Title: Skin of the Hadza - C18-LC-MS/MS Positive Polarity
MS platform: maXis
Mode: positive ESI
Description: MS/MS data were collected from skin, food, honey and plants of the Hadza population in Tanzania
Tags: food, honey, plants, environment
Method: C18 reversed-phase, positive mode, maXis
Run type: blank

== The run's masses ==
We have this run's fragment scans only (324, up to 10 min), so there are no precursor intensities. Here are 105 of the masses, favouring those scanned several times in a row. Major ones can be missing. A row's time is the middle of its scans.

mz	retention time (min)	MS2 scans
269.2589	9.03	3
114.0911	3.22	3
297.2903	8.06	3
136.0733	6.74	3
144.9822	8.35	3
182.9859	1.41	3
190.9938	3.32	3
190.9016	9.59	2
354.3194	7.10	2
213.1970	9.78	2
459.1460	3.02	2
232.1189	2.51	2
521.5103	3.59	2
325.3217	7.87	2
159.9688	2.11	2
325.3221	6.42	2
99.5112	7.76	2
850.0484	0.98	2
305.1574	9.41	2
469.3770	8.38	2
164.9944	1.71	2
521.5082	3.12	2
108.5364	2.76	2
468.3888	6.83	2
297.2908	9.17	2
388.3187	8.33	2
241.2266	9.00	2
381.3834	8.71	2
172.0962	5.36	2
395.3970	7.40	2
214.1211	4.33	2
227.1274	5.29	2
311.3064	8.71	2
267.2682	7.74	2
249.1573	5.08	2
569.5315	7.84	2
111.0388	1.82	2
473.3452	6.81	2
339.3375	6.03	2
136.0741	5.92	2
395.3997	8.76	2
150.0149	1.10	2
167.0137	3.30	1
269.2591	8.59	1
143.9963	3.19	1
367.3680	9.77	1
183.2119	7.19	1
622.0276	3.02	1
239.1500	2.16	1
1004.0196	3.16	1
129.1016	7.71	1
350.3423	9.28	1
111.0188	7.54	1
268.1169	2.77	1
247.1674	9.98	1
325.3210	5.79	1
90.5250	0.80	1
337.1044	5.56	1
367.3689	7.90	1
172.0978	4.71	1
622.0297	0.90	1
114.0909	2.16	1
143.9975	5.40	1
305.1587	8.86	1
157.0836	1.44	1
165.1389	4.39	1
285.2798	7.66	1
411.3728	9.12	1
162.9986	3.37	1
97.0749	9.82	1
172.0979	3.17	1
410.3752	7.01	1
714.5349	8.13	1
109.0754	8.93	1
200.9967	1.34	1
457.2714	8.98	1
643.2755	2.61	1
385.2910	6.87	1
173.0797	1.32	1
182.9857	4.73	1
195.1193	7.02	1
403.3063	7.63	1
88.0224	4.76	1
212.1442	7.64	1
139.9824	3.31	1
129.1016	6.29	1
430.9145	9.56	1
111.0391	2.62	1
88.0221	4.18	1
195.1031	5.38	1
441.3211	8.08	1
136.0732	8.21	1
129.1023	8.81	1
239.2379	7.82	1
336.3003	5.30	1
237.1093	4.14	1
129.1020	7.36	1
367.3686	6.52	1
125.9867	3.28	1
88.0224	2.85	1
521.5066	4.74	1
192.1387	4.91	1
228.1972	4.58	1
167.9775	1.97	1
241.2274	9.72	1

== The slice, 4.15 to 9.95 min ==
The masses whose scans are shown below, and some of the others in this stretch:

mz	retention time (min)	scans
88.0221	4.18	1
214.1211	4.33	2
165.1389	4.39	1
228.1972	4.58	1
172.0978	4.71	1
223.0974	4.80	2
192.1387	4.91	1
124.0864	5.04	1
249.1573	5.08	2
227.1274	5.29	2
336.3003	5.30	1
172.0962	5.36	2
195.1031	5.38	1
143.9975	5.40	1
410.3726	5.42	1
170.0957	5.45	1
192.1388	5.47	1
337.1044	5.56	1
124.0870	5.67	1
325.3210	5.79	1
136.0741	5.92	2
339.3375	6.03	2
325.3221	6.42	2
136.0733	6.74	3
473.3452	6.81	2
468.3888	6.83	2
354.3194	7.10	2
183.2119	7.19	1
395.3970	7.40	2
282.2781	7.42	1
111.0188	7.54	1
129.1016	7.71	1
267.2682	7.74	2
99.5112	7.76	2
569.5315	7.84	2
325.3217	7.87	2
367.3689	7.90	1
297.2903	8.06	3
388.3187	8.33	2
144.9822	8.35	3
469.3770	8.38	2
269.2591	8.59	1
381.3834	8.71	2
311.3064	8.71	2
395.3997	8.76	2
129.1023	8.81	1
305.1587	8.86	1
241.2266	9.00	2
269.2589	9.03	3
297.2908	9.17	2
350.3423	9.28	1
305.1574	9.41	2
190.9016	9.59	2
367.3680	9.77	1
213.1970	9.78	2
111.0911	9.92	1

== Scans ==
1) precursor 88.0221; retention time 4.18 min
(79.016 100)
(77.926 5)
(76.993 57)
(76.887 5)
Ion formula probably C3H6NS+. Some main peaks are unassigned, so the spectrum may be mixed.

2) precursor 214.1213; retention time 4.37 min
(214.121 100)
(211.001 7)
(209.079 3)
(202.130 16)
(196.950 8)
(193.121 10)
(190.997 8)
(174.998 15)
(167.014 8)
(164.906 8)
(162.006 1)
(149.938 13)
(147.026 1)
Ion formula C12H17NNaO+; adduct and structure open. Another ion of the same compound would help confirm this.

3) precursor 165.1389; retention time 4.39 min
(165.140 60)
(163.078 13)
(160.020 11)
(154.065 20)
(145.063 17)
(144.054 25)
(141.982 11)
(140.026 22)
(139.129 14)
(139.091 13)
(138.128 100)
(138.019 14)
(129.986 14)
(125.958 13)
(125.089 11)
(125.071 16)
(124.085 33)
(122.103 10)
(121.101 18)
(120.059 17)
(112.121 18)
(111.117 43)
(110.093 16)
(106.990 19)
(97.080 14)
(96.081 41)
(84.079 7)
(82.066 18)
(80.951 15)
C10H17N2+; most likely C10H16N2 as [M+H]+. No structure assigned. Some main peaks are unassigned, so the spectrum may be mixed.

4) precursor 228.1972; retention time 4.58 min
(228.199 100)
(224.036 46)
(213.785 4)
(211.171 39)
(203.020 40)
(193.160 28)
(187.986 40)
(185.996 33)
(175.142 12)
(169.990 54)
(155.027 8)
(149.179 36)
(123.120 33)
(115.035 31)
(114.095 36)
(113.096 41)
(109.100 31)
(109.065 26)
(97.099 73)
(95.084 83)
Neutral losses: NH3 to 211.171, H2O + NH3 to 193.160.

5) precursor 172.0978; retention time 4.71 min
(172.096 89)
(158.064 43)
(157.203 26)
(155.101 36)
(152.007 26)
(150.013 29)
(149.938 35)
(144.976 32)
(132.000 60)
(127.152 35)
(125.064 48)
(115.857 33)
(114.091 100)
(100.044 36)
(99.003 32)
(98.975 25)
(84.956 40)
C8H14NO3+; most likely C8H13NO3 as [M+H]+. No structure assigned. Some main peaks are unassigned, so the spectrum may be mixed.

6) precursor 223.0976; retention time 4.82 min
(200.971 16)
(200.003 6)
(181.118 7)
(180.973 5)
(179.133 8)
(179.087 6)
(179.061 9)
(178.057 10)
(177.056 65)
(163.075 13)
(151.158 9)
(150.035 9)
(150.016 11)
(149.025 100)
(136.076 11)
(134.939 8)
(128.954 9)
C12H15O4+; most likely C12H14O4 as [M+H]+. No structure assigned.
Ranked candidates for C12H14O4 [M+H]+:
Diethyl phthalate, CCOC(=O)c1ccccc1C(=O)OCC, p=43%
other, p=57%
Peak formulas, by exact mass:
149.025 = C8H5O3+ (loss of C4H10O)
163.075 = C10H11O2+ (loss of C2H4O2)
177.056 = C10H9O3+ (loss of C2H6O)

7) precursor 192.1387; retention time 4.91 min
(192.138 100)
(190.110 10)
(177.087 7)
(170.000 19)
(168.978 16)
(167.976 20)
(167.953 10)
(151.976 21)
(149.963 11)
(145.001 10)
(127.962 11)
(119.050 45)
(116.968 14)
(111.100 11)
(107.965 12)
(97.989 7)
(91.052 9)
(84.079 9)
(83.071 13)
Ion formula C12H18NO+; adduct and structure open. Some main peaks are unassigned, so the spectrum may be mixed.

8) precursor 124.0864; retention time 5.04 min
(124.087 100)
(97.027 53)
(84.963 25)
Ion formula C6H10N3+; adduct and structure open. This scan alone may not settle the call.

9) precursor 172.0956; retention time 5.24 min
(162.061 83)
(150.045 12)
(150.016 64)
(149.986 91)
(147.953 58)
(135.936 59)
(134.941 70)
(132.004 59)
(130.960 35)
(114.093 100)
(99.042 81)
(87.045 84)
Ion formula probably C8H14NO3+. This scan alone may not settle the call. Some main peaks are unassigned, so the spectrum may be mixed.

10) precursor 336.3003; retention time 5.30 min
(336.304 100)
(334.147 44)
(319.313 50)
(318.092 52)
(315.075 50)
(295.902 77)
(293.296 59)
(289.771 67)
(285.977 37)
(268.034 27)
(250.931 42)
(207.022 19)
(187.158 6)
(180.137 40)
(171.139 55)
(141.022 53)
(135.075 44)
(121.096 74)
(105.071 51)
Neutral losses: HNCO to 293.296. Small ions: 105.071 C8H9+.

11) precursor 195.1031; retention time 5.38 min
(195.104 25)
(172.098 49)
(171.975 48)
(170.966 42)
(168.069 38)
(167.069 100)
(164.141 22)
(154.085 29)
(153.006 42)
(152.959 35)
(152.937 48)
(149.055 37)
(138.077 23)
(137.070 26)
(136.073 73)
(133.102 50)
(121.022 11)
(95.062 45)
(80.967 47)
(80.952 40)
Ion formula C11H15O3+; adduct and structure open. This scan alone may not settle the call. Some main peaks are unassigned, so the spectrum may be mixed.

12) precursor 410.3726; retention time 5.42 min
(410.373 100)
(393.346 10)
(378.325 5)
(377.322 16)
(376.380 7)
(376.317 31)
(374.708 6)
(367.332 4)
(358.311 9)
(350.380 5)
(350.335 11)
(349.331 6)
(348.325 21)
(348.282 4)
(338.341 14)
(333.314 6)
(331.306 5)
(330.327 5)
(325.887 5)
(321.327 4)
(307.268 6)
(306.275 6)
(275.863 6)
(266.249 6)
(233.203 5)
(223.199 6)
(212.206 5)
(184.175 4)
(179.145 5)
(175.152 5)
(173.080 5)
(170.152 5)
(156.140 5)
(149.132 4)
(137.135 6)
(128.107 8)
Neutral losses: NH3 to 393.346.

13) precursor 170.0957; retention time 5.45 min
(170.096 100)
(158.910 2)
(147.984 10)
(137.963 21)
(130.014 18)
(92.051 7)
Ion formula C12H12N+; adduct and structure open. This scan alone may not settle the call.

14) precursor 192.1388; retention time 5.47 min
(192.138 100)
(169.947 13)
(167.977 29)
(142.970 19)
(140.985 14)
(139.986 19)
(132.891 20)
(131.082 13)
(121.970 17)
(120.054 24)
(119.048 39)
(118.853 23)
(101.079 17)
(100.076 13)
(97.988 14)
C12H18NO+; most likely C12H17NO as [M+H]+. No structure assigned. Some main peaks are unassigned, so the spectrum may be mixed.

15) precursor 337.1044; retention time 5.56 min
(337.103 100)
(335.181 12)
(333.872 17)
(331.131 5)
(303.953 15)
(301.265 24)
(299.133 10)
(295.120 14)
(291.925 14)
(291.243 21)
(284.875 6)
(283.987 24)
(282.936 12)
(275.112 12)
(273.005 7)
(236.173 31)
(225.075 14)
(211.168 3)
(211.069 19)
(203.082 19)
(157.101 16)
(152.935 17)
Ion formula probably C18H18NaO5+. Another ion of the same compound would help confirm this. Some main peaks are unassigned, so the spectrum may be mixed.

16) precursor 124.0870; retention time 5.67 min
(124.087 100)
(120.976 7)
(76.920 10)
Ion formula probably C6H10N3+. This scan alone may not settle the call.

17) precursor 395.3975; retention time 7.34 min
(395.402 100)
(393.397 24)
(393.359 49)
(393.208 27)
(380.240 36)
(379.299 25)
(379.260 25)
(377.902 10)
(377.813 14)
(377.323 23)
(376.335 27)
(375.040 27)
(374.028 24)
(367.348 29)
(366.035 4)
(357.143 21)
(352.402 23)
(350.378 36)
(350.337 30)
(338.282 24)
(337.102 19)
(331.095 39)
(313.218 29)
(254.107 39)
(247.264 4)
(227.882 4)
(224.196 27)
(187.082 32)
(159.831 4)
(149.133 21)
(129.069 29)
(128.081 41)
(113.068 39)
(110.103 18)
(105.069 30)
Neutral losses: C2H7N to 350.337. Small ions: 149.133 C11H17+.

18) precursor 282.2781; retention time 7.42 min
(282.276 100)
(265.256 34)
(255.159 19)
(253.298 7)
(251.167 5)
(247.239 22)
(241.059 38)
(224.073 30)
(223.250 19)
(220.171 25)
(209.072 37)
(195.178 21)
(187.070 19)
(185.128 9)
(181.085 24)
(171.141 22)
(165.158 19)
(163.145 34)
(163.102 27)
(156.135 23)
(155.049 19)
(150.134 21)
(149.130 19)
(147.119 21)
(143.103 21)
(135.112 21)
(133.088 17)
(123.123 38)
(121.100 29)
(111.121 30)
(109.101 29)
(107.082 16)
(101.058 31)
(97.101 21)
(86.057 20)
Neutral losses: H2O + NH3 to 247.239. Small ions: 109.101 C8H13+, 97.101 C7H13+.

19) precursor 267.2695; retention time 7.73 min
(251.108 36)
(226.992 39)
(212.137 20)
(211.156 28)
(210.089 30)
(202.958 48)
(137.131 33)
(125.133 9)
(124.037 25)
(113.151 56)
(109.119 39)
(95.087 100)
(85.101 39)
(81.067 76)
Ion formula probably C18H35O+. Some main peaks are unassigned, so the spectrum may be mixed.

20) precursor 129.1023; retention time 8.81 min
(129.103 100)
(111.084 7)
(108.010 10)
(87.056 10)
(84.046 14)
C6H13N2O+; most likely C6H12N2O as [M+H]+. No structure assigned.
Peak formulas, by exact mass:
84.046 = C4H6NO+ (loss of C2H7N)
87.056 = C3H7N2O+ (loss of C3H6)
129.103 = precursor

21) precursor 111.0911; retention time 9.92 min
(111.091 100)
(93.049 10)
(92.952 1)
Ion formula C6H11N2+; adduct and structure open. This scan alone may not settle the call.

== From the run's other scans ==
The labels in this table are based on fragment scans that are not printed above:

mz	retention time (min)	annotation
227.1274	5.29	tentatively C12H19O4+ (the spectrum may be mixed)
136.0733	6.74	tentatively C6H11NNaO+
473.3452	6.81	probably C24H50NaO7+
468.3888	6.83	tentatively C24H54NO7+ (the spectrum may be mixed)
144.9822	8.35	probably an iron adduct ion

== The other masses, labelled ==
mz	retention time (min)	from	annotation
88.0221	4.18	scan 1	tentatively C3H6NS+ (the spectrum may be mixed)
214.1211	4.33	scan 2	probably C12H17NNaO+
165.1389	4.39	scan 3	probably C10H16N2 [M+H]+ (the spectrum may be mixed)
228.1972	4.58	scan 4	unlabelled
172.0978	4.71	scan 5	probably C8H13NO3 [M+H]+ (the spectrum may be mixed)
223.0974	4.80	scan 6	probably C12H14O4 [M+H]+
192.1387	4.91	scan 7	probably C12H18NO+ (the spectrum may be mixed)
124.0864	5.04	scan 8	probably C6H10N3+
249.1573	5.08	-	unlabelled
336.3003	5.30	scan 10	unlabelled
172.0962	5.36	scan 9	tentatively C8H14NO3+ (the spectrum may be mixed)
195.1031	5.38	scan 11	probably C11H15O3+ (the spectrum may be mixed)
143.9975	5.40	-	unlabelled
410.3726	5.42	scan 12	unlabelled
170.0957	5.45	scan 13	probably C12H12N+
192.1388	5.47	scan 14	probably C12H17NO [M+H]+ (the spectrum may be mixed)
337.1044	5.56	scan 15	tentatively C18H18NaO5+ (the spectrum may be mixed)
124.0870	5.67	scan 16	tentatively C6H10N3+
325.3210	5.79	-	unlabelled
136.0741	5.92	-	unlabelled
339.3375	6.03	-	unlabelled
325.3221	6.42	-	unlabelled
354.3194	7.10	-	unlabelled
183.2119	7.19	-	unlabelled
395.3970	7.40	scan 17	unlabelled
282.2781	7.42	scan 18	unlabelled
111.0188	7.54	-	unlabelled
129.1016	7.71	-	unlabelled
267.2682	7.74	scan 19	tentatively C18H35O+ (the spectrum may be mixed)
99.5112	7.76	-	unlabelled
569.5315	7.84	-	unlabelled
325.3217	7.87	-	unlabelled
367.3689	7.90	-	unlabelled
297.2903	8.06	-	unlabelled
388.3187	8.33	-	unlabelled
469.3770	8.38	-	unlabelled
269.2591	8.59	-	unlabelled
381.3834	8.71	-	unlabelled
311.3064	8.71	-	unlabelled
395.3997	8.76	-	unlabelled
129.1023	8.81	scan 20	probably C6H12N2O [M+H]+
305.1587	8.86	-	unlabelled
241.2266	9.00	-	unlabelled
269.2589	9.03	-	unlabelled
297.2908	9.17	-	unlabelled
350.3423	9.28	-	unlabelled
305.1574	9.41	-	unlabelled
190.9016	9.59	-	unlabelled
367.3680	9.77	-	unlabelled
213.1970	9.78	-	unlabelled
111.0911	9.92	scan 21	probably C6H11N2+